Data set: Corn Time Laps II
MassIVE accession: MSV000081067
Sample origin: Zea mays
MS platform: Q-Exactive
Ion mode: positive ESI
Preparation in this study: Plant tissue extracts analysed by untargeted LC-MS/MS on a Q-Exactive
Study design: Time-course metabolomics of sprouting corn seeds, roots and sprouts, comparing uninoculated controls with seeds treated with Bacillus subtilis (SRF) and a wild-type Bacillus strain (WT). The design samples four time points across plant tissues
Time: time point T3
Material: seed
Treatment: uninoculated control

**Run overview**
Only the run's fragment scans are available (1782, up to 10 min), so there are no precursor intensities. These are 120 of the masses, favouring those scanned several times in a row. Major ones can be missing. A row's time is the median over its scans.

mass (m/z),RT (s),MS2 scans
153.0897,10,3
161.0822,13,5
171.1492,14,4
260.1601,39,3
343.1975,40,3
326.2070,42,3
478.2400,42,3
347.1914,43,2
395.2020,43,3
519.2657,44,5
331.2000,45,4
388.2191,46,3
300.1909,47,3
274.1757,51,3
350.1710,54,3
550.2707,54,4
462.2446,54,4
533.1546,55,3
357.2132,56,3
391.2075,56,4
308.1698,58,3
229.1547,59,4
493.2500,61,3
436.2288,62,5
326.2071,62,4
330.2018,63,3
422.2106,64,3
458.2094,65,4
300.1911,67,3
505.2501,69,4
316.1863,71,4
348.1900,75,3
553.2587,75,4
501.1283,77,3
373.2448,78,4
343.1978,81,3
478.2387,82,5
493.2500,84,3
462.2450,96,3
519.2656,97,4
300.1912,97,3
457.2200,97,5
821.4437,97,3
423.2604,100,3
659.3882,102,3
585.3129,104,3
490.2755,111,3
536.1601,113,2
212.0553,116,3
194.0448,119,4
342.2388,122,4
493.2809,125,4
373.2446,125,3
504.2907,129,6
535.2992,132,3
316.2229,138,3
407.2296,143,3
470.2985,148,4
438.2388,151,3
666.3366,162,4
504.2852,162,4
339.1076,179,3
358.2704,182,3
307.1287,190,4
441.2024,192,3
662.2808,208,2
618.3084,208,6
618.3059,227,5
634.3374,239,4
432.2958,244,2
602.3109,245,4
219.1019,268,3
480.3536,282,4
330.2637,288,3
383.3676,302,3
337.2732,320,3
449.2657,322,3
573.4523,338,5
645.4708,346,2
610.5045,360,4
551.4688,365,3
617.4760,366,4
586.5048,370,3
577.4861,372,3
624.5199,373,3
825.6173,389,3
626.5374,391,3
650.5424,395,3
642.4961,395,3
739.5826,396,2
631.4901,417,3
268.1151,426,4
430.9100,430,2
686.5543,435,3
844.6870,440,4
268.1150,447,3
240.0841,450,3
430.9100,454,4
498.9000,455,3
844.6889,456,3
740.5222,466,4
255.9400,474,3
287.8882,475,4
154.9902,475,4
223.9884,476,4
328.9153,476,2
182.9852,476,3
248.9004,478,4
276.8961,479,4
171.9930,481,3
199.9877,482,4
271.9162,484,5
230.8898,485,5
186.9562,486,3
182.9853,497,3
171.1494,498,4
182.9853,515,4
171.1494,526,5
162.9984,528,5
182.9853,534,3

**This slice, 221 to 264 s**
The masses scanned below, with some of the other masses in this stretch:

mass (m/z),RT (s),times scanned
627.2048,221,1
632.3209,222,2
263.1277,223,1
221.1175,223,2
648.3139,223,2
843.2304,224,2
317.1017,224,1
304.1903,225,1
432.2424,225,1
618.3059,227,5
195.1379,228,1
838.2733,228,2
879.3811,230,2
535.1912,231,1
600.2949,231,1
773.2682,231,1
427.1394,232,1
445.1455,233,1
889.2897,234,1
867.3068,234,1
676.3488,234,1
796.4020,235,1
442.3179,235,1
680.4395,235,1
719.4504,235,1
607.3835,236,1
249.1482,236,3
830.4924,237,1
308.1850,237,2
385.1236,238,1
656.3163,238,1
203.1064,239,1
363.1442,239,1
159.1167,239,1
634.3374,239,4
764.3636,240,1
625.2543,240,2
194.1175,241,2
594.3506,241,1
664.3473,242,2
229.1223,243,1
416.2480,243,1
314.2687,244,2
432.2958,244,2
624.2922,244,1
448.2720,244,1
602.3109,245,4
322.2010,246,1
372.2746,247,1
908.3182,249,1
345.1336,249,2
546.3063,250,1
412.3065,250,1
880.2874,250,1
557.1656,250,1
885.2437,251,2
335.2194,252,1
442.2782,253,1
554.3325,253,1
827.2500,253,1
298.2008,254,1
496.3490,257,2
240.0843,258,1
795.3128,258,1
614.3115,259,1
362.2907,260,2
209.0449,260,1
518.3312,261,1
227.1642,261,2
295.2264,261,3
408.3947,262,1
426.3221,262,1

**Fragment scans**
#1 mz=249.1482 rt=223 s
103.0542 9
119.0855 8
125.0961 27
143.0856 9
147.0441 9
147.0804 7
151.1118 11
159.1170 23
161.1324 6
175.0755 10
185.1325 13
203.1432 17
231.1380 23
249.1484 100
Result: Likely formula C15H20O3 ([M+H]+, ion C15H21O3+).
Annotated peaks:
- 103.0542: C8H7+
- 119.0855: C9H11+
- 125.0961: C8H13O+
- 143.0856: C11H11+
- 147.0441: C9H7O2+
- 147.0804: C10H11O+
- 151.1118: C10H15O+ (C5H6O2 lost)
- 159.1170: C12H15+ (C3H6O3 lost)
- 161.1324: C12H17+ (C3H4O3 lost)
- 175.0755: C11H11O2+ (C4H10O lost)
- 185.1325: C14H17+ (CH2O2 + H2O lost)
- 203.1432: C14H19O+ (CH2O2 lost)
- 231.1380: C15H19O2+ (H2O lost)
- 249.1484: C15H21O3+ (precursor)

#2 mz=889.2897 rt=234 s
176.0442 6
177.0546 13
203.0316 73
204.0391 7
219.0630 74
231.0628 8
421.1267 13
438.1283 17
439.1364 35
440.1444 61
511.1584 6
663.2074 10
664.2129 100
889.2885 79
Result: Likely formula C44H50O18 ([M+Na]+, ion C44H50NaO18+).
Annotated peaks:
- 177.0546: C10H9O3+
- 203.0316: C9H8NaO4+
- 219.0630: C10H12NaO4+
- 231.0628: C11H12NaO4+
- 889.2885: C44H50NaO18+ (precursor)
Possible structures for C44H50O18 [M+Na]+ (probability):
- COc1cc(C(=O)C(CO)Oc2c(OC)cc(C3OCC4C(c5cc(OC)c(OC(CO)C(=O)c6cc(OC)c(O)c(OC)c6)c(OC)c5)OCC34)cc2OC)cc(OC)c1O (in silico) 20%
- other 80%

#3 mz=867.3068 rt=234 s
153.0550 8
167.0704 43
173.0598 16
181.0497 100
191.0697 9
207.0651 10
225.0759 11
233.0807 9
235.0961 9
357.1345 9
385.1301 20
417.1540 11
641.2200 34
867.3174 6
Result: Comes out with scan 2, and together they fit one molecule, C44H50O18, as [M+Na]+ there and [M+H]+ here. So this ion is probably C44H51O18+.
Annotated peaks:
- 153.0550: C8H9O3+
- 167.0704: C9H11O3+
- 173.0598: C11H9O2+
- 181.0497: C9H9O4+
- 191.0697: C11H11O3+
- 207.0651: C11H11O4+
- 225.0759: C11H13O5+
- 233.0807: C13H13O4+
- 235.0961: C13H15O4+
- 357.1345: C20H21O6+
- 385.1301: C21H21O7+
- 417.1540: C22H25O8+
- 641.2200: C33H37O13+
- 867.3174: C44H51O18+ (precursor)
Possible structures for C44H50O18 [M+H]+ (probability):
- COc1cc(C(=O)C(CO)Oc2c(OC)cc(C3OCC4C(c5cc(OC)c(OC(CO)C(=O)c6cc(OC)c(O)c(OC)c6)c(OC)c5)OCC34)cc2OC)cc(OC)c1O (in silico) 13%
- other 87%

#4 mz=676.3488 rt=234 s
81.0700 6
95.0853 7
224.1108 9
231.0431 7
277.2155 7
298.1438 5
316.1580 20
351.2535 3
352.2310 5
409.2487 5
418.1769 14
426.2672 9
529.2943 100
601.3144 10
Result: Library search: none. No formula scored well. Small ions: 95.0853 C7H11+, 81.0700 C6H9+.

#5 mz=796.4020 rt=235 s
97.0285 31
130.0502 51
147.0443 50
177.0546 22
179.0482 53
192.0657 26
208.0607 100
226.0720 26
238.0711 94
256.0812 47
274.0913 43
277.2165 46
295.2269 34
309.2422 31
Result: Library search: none. No formula scored well. Small ions: 130.0502 C5H8NO3+.

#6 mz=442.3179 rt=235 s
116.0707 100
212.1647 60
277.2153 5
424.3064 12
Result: Best ion formula, uncertain: C24H44NO6+. This scan alone may not settle the call.
Annotated peaks:
- 116.0707: C5H10NO2+
- 212.1647: C12H22NO2+
- 277.2153: C18H29O2+
- 424.3064: C24H42NO5+ (H2O lost)

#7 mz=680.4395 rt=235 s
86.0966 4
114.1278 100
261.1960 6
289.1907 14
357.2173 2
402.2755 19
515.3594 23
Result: Best ion formula, uncertain: C38H58N5O6+.
Annotated peaks:
- 86.0966: C5H12N+
- 114.1278: C7H16N+
- 261.1960: C16H25N2O+
- 289.1907: C17H25N2O2+
- 402.2755: C23H36N3O3+
- 515.3594: C29H47N4O4+

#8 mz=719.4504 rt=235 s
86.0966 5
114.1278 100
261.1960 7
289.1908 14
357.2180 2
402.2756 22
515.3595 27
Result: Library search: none. No formula scored well. Small ions: 114.1278 C7H16N+, 86.0966 C5H12N+.

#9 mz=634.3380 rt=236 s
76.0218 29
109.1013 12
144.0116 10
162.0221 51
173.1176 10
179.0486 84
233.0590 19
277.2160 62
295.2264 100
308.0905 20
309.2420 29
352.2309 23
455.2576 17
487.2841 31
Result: Best ion formula, uncertain: C29H52N3O10S+.
Annotated peaks:
- 76.0218: C2H6NS+
- 109.1013: C8H13+
- 144.0116: C5H6NO2S+
- 162.0221: C5H8NO3S+
- 173.1176: C9H17O3+
- 277.2160: C18H29O2+
- 295.2264: C18H31O3+
- 309.2420: C19H33O3+
- 487.2841: C24H43N2O6S+
Possible structures for C29H51N3O10S [M+H]+ (probability):
- CCCCCC(O)C(CC(=O)CCCCCCCCC(=O)OC)SCC(NC(=O)CCC(N)C(=O)O)C(=O)NCC(=O)O (in silico) 8%
- CCCCCCC(=O)CC(SCC(NC(=O)CCC(N)C(=O)O)C(=O)NCC(=O)O)C(O)CCCCCCCC(=O)OC (in silico) 4%
- other 88%

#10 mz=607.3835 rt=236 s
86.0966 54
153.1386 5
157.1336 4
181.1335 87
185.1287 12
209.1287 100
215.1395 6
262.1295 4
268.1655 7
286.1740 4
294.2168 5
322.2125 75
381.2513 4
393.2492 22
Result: Best ion formula, uncertain: C30H51N6O7+.
Annotated peaks:
- 86.0966: C5H12N+
- 153.1386: C9H17N2+
- 157.1336: C8H17N2O+
- 181.1335: C10H17N2O+
- 185.1287: C9H17N2O2+
- 209.1287: C11H17N2O2+
- 215.1395: C10H19N2O3+
- 268.1655: C13H22N3O3+
- 294.2168: C16H28N3O2+
- 322.2125: C17H28N3O3+
- 393.2492: C20H33N4O4+
Possible structures for C30H50N6O7 [M+H]+ (probability):
- fusahexin, CC(C)CC1NC(=O)C(C)NC(=O)C(CC(C)C)NC(=O)C(CC(C)C)NC(=O)C2CCC3OC(C)C(NC1=O)C(=O)N32 10%
- CCC(C)C1NC(=O)C2CC=CN2C(=O)C(C(C)O)NC(=O)C(CC(C)C)NC(=O)C(C)NC(=O)C(CC(C)C)NC1=O (in silico) 7%
- other 83%

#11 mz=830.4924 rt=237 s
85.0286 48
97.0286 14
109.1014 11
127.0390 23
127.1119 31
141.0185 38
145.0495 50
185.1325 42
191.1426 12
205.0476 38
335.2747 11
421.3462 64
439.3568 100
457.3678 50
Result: Likely formula C42H68O15 ([M+NH4]+, ion C42H72NO15+). Likely class: Steroids and steroid derivatives.
Annotated peaks:
- 85.0286: C4H5O2+
- 97.0286: C5H5O2+
- 109.1014: C8H13+
- 127.0390: C6H7O3+
- 127.1119: C8H15O+
- 141.0185: C6H5O4+
- 145.0495: C6H9O4+
- 185.1325: C14H17+
- 191.1426: C13H19O+
- 335.2747: C25H35+
- 421.3462: C30H45O+
- 439.3568: C30H47O2+
- 457.3678: C30H49O3+

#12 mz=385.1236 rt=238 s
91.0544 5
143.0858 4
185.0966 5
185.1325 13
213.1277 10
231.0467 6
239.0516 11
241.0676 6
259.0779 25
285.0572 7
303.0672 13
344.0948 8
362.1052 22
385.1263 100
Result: Likely formula C19H22O7 ([M+Na]+, ion C19H22NaO7+). Another ion of the same compound would help confirm this.
Annotated peaks:
- 91.0544: C7H7+
- 143.0858: C11H11+
- 185.0966: C13H13O+
- 185.1325: C14H17+
- 213.1277: C15H17O+
- 231.0467: C7H12NaO7+
- 239.0516: C9H12NaO6+
- 241.0676: C9H14NaO6+
- 259.0779: C9H16NaO7+
- 385.1263: C19H22NaO7+ (precursor)

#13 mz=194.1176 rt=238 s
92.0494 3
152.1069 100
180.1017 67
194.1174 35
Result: Tentatively fusaric acid methyl ester, CCCCc1ccc(C(=O)OC)nc1 (C11H15NO2, [M+H]+). Likely class: Pyridines and derivatives.
Annotated peaks:
- 152.1069: C9H14NO+ (C2H2O lost)
- 180.1017: C10H14NO2+ (CH2 lost)
- 194.1174: C11H16NO2+ (precursor)
Possible structures for C11H15NO2 [M+H]+ (probability):
- fusaric acid methyl ester, CCCCc1ccc(C(=O)OC)nc1 55%
- other 45%

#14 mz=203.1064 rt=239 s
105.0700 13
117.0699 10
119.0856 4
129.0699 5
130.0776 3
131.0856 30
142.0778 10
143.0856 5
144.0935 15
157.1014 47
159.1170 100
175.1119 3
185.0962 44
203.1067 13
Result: Ion formula C13H15O2+; adduct and structure open.
Annotated peaks:
- 105.0700: C8H9+ (C5H6O2 lost)
- 117.0699: C9H9+ (C4H6O2 lost)
- 119.0856: C9H11+ (C4H4O2 lost)
- 129.0699: C10H9+ (C3H6O2 lost)
- 131.0856: C10H11+ (C3H4O2 lost)
- 143.0856: C11H11+ (C2H4O2 lost)
- 144.0935: C11H12+•
- 157.1014: C12H13+ (CH2O2 lost)
- 159.1170: C12H15+ (CO2 lost)
- 185.0962: C13H13O+ (H2O lost)
- 203.1067: C13H15O2+ (precursor)

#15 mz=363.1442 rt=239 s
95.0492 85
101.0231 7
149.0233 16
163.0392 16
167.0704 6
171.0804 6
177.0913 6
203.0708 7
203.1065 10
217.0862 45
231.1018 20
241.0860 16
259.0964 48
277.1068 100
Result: Elutes with scan 12, and together they fit one molecule, C19H22O7, as [M+Na]+ there and [M+H]+ here. That would make the ion C19H23O7+.
Annotated peaks:
- 95.0492: C6H7O+
- 101.0231: C4H5O3+
- 149.0233: C8H5O3+
- 163.0392: C9H7O3+
- 167.0704: C9H11O3+
- 171.0804: C12H11O+
- 177.0913: C11H13O2+
- 203.0708: C12H11O3+
- 203.1065: C13H15O2+
- 217.0862: C13H13O3+
- 231.1018: C14H15O3+
- 241.0860: C15H13O3+
- 259.0964: C15H15O4+
- 277.1068: C15H17O5+ (C4H6O2 lost)

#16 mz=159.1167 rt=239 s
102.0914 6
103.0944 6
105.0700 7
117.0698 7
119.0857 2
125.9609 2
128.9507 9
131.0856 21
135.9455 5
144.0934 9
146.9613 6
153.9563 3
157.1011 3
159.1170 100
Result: Ion formula C12H15+; adduct and structure open.
Annotated peaks:
- 105.0700: C8H9+ (C4H6 lost)
- 117.0698: C9H9+ (C3H6 lost)
- 119.0857: C9H11+ (C3H4 lost)
- 131.0856: C10H11+ (C2H4 lost)
- 144.0934: C11H12+•
- 159.1170: C12H15+ (precursor)

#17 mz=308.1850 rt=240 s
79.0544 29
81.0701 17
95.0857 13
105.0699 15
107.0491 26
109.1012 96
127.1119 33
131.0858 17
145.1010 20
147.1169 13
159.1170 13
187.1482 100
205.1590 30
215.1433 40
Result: Best ion formula, uncertain: C17H26NO4+.
Annotated peaks:
- 79.0544: C6H7+
- 81.0701: C6H9+
- 95.0857: C7H11+
- 105.0699: C8H9+
- 107.0491: C7H7O+
- 109.1012: C8H13+
- 127.1119: C8H15O+
- 131.0858: C10H11+
- 145.1010: C11H13+
- 147.1169: C11H15+
- 159.1170: C12H15+
- 187.1482: C14H19+
- 205.1590: C14H21O+
- 215.1433: C15H19O+ (C2H7NO3 lost)

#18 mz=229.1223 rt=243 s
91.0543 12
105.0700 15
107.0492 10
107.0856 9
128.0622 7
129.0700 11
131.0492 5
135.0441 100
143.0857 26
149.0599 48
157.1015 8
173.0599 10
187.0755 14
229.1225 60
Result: Ion formula C15H17O2+; adduct and structure open.
Annotated peaks:
- 91.0543: C7H7+
- 105.0700: C8H9+
- 107.0492: C7H7O+
- 107.0856: C8H11+
- 129.0700: C10H9+
- 131.0492: C9H7O+ (C6H10O lost)
- 135.0441: C8H7O2+ (C7H10 lost)
- 143.0857: C11H11+ (C4H6O2 lost)
- 149.0599: C9H9O2+ (C6H8 lost)
- 157.1015: C12H13+ (C3H4O2 lost)
- 173.0599: C11H9O2+ (C4H8 lost)
- 187.0755: C12H11O2+ (C3H6 lost)
- 229.1225: C15H17O2+ (precursor)

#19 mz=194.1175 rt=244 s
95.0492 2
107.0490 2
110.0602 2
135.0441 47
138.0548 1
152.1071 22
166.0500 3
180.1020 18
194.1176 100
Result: Ion formula C11H16NO2+; adduct and structure open. Possibly formed in the source.
Annotated peaks:
- 107.0490: C7H7O+ (C4H9NO lost)
- 110.0602: C6H8NO+ (C5H8O lost)
- 135.0441: C8H7O2+ (C3H9N lost)
- 152.1071: C9H14NO+ (C2H2O lost)
- 180.1020: C10H14NO2+ (CH2 lost)
- 194.1176: C11H16NO2+ (precursor)

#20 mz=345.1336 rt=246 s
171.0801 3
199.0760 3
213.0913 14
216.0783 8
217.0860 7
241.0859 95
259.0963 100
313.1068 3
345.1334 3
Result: Likely formula C19H20O6 ([M+H]+, ion C19H21O6+).
Annotated peaks:
- 213.0913: C14H13O2+
- 217.0860: C13H13O3+
- 241.0859: C15H13O3+
- 259.0963: C15H15O4+ (C4H6O2 lost)
- 345.1334: C19H21O6+ (precursor)

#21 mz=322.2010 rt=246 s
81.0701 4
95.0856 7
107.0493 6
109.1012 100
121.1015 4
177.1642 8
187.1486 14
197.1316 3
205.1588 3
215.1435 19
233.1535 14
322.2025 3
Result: Ion formula C18H28NO4+; adduct and structure open.
Annotated peaks:
- 95.0856: C7H11+
- 107.0493: C7H7O+
- 109.1012: C8H13+
- 177.1642: C13H21+
- 187.1486: C14H19+
- 215.1435: C15H19O+
- 233.1535: C15H21O2+ (C3H7NO2 lost)
- 322.2025: C18H28NO4+ (precursor)

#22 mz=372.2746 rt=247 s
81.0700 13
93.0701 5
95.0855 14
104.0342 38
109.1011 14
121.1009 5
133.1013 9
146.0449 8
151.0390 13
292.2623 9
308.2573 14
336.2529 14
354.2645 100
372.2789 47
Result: Ion formula C20H38NO5+; adduct and structure open.
Annotated peaks:
- 81.0700: C6H9+
- 93.0701: C7H9+
- 95.0855: C7H11+
- 104.0342: C3H6NO3+
- 109.1011: C8H13+
- 121.1009: C9H13+
- 133.1013: C10H13+
- 146.0449: C5H8NO4+
- 151.0390: C8H7O3+
- 292.2623: C19H34NO+ (CH4O4 lost)
- 308.2573: C19H34NO2+ (CH2O2 + H2O lost)
- 336.2529: C20H34NO3+ (2 H2O lost)
- 354.2645: C20H36NO4+ (H2O lost)
- 372.2789: C20H38NO5+ (precursor)

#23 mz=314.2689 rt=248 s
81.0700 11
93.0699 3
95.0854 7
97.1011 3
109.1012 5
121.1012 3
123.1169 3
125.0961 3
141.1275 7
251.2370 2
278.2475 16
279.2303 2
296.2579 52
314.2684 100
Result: Ion formula C18H36NO3+; adduct and structure open.
Annotated peaks:
- 81.0700: C6H9+
- 93.0699: C7H9+
- 95.0854: C7H11+
- 97.1011: C7H13+
- 109.1012: C8H13+
- 121.1012: C9H13+
- 123.1169: C9H15+
- 125.0961: C8H13O+
- 141.1275: C9H17O+
- 251.2370: C17H31O+ (CH5NO2 lost)
- 278.2475: C18H32NO+ (2 H2O lost)
- 279.2303: C18H31O2+ (H2O + NH3 lost)
- 296.2579: C18H34NO2+ (H2O lost)
- 314.2684: C18H36NO3+ (precursor)

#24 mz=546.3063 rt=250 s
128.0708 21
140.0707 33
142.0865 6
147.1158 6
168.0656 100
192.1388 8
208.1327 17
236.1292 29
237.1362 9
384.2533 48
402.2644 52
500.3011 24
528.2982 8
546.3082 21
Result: Ion formula C30H44NO8+; adduct and structure open.
Annotated peaks:
- 128.0708: C6H10NO2+
- 140.0707: C7H10NO2+
- 142.0865: C7H12NO2+
- 168.0656: C8H10NO3+
- 192.1388: C12H18NO+
- 208.1327: C12H18NO2+
- 236.1292: C13H18NO3+
- 384.2533: C24H34NO3+
- 402.2644: C24H36NO4+
- 500.3011: C29H42NO6+ (CH2O2 lost)
- 528.2982: C30H42NO7+ (H2O lost)
- 546.3082: C30H44NO8+ (precursor)

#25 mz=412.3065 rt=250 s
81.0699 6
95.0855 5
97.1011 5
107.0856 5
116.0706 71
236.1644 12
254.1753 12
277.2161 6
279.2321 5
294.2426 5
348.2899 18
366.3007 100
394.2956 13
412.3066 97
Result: Likely formula C23H41NO5 ([M+H]+, ion C23H42NO5+). Likely class: Carboxylic acids and derivatives.
Annotated peaks:
- 81.0699: C6H9+
- 95.0855: C7H11+
- 97.1011: C7H13+
- 107.0856: C8H11+
- 116.0706: C5H10NO2+
- 236.1644: C14H22NO2+
- 254.1753: C14H24NO3+
- 277.2161: C18H29O2+
- 279.2321: C18H31O2+
- 294.2426: C18H32NO2+
- 348.2899: C22H38NO2+ (CH2O2 + H2O lost)
- 366.3007: C22H40NO3+ (CH2O2 lost)
- 394.2956: C23H40NO4+ (H2O lost)
- 412.3066: C23H42NO5+ (precursor)

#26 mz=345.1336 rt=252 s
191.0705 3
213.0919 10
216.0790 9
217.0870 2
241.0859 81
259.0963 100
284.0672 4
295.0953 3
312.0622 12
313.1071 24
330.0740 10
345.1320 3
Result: Ion formula C19H21O6+; adduct and structure open.
Annotated peaks:
- 213.0919: C14H13O2+
- 241.0859: C15H13O3+
- 259.0963: C15H15O4+ (C4H6O2 lost)
- 313.1071: C18H17O5+ (CH4O lost)
- 345.1320: C19H21O6+ (precursor)

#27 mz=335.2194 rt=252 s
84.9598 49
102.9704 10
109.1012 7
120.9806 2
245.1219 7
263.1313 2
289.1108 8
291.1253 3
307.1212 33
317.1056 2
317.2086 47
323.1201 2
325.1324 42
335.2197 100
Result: Likely formula C18H32O4 ([M+Na]+, ion C18H32NaO4+).

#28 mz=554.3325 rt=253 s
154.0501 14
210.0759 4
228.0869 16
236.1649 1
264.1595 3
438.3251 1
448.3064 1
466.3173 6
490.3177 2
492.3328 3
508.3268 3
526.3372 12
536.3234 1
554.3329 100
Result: Best ion formula, uncertain: C29H48NO9+.
Annotated peaks:
- 154.0501: C7H8NO3+
- 210.0759: C10H12NO4+
- 228.0869: C10H14NO5+
- 236.1649: C14H22NO2+
- 264.1595: C15H22NO3+
- 448.3064: C26H42NO5+
- 466.3173: C26H44NO6+ (C3H4O3 lost)
- 490.3177: C28H44NO6+ (CH2O2 + H2O lost)
- 492.3328: C28H46NO6+ (CH2O3 lost)
- 508.3268: C28H46NO7+ (CH2O2 lost)
- 526.3372: C28H48NO8+ (CO lost)
- 536.3234: C29H46NO8+ (H2O lost)
- 554.3329: C29H48NO9+ (precursor)

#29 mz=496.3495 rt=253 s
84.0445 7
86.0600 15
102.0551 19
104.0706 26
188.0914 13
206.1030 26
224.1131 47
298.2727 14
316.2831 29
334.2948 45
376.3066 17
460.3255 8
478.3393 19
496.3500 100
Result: Likely formula C24H49NO9 ([M+H]+, ion C24H50NO9+).
Annotated peaks:
- 84.0445: C4H6NO+
- 86.0600: C4H8NO+
- 102.0551: C4H8NO2+
- 104.0706: C4H10NO2+
- 188.0914: C8H14NO4+
- 206.1030: C8H16NO5+
- 224.1131: C8H18NO6+
- 298.2727: C18H36NO2+
- 316.2831: C18H38NO3+
- 334.2948: C18H40NO4+
- 376.3066: C20H42NO5+
- 460.3255: C24H46NO7+ (2 H2O lost)
- 478.3393: C24H48NO8+ (H2O lost)
- 496.3500: C24H50NO9+ (precursor)

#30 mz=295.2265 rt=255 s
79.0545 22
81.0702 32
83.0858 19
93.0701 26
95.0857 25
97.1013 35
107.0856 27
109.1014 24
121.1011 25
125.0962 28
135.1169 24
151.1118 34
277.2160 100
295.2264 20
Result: Ion formula C18H31O3+; adduct and structure open.
Annotated peaks:
- 79.0545: C6H7+
- 81.0702: C6H9+
- 83.0858: C6H11+
- 93.0701: C7H9+
- 95.0857: C7H11+
- 97.1013: C7H13+
- 107.0856: C8H11+
- 109.1014: C8H13+
- 121.1011: C9H13+
- 125.0962: C8H13O+
- 135.1169: C10H15+
- 151.1118: C10H15O+
- 277.2160: C18H29O2+ (H2O lost)
- 295.2264: C18H31O3+ (precursor)

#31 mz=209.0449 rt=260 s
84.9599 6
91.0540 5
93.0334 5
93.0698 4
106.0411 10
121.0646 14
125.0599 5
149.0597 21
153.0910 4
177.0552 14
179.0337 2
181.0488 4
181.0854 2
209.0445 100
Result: Best ion formula, uncertain: C10H9O5+.
Annotated peaks:
- 91.0540: C7H7+
- 93.0334: C6H5O+
- 93.0698: C7H9+
- 106.0411: C7H6O+•
- 121.0646: C8H9O+ (C2O4 lost)
- 125.0599: C7H9O2+ (C3O3 lost)
- 179.0337: C9H7O4+ (CH2O lost)
- 181.0488: C9H9O4+ (CO lost)
- 209.0445: C10H9O5+ (precursor)

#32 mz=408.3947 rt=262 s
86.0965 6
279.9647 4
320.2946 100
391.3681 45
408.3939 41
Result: Likely formula C25H49N3O ([M+H]+, ion C25H50N3O+). Likely class: Carboximidic acids and derivatives.
Annotated peaks:
- 86.0965: C5H12N+
- 320.2946: C21H38NO+ (C4H12N2 lost)
- 391.3681: C25H47N2O+ (NH3 lost)
- 408.3939: C25H50N3O+ (precursor)
Possible structures for C25H49N3O [M+H]+ (probability):
- CCCCCC=CCC=CCCCCCCCC(=O)NCCCN(C)CCCN 28%
- other 72%

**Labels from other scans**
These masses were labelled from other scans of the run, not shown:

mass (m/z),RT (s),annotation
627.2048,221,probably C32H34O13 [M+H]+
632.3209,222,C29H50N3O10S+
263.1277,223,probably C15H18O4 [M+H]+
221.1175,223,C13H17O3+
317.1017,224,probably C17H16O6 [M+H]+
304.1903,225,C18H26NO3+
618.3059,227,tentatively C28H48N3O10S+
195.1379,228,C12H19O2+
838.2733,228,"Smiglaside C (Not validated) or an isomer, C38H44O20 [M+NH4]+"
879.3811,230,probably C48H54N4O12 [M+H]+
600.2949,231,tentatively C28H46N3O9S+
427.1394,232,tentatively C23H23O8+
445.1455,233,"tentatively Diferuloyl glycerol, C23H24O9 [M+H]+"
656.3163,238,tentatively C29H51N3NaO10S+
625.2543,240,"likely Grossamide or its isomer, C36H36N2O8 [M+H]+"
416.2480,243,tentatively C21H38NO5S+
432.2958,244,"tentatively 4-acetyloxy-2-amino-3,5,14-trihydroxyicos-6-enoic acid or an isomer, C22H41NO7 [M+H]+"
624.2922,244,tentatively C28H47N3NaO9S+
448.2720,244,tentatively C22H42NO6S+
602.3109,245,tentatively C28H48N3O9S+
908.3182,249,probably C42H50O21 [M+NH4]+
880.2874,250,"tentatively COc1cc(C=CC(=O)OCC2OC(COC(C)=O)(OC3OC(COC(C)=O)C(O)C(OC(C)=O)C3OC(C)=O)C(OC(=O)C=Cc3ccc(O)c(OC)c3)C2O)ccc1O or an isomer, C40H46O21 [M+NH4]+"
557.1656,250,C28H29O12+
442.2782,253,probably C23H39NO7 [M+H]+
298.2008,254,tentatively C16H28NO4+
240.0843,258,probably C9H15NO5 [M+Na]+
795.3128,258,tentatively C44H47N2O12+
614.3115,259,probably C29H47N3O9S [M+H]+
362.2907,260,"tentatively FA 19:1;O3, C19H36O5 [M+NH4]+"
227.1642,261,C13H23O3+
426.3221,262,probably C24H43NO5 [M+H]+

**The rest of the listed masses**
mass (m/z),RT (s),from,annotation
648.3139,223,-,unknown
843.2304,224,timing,probably [M+Na]+ of the molecule that gives 838.2733 (Smiglaside C (Not validated) or an isomer)
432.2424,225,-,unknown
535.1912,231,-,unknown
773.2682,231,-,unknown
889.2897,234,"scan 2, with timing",probably [M+Na]+ of the molecule that gives 867.3068 (C44H50O18)
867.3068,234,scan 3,probably C44H50O18 [M+H]+
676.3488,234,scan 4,unknown
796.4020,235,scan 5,unknown
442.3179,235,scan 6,tentatively C24H44NO6+
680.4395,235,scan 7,tentatively C38H58N5O6+
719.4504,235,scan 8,unknown
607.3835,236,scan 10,tentatively C30H51N6O7+
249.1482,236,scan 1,probably C15H20O3 [M+H]+
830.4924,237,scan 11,probably C42H68O15 [M+NH4]+
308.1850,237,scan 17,tentatively C17H26NO4+
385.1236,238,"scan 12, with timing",probably [M+Na]+ of the molecule that gives 363.1442 (C19H22O7)
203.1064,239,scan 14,C13H15O2+
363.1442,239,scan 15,probably C19H22O7 [M+H]+
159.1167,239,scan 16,C12H15+
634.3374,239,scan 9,tentatively C29H52N3O10S+
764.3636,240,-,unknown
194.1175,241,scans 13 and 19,"tentatively fusaric acid methyl ester, C11H15NO2 [M+H]+"
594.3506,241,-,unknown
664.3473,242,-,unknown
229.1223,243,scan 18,C15H17O2+
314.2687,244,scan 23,C18H36NO3+
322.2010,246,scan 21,C18H28NO4+
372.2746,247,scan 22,C20H38NO5+
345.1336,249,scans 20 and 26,probably C19H20O6 [M+H]+
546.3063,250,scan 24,C30H44NO8+
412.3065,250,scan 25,probably C23H41NO5 [M+H]+
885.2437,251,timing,probably [M+Na]+ of the molecule that gives 880.2874 (C40H46O21)
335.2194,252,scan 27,probably C18H32O4 [M+Na]+
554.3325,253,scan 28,tentatively C29H48NO9+
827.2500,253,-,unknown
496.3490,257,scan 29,probably C24H49NO9 [M+H]+
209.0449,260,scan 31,tentatively C10H9O5+
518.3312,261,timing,probably [M+Na]+ of the molecule that gives 496.3490 (C24H49NO9)
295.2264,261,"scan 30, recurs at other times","C18H31O3+ (perhaps background, or a peak's tail)"
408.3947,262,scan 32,probably C25H49N3O [M+H]+

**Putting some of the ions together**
- At 228 s, 2 masses probably come from one molecule, Smiglaside C (Not validated) or an isomer (C38H44O20): 838.2733 [M+NH4]+ and 843.2304 [M+Na]+.
- At 234 s, 2 masses probably come from one molecule, C44H50O18: 867.3068 [M+H]+ and 889.2897 [M+Na]+.
- At 239 s, 2 masses probably come from one molecule, C19H22O7: 363.1442 [M+H]+ and 385.1236 [M+Na]+.
- At 250 s, 2 masses probably come from one molecule, tentatively COc1cc(C=CC(=O)OCC2OC(COC(C)=O)(OC3OC(COC(C)=O)C(O)C(OC(C)=O)C3OC(C)=O)C(OC(=O)C=Cc3ccc(O)c(OC)c3)C2O)ccc1O or an isomer (C40H46O21): 880.2874 [M+NH4]+ and 885.2437 [M+Na]+.
- At 257 s, 2 masses probably come from one molecule, C24H49NO9: 496.3490 [M+H]+ and 518.3312 [M+Na]+.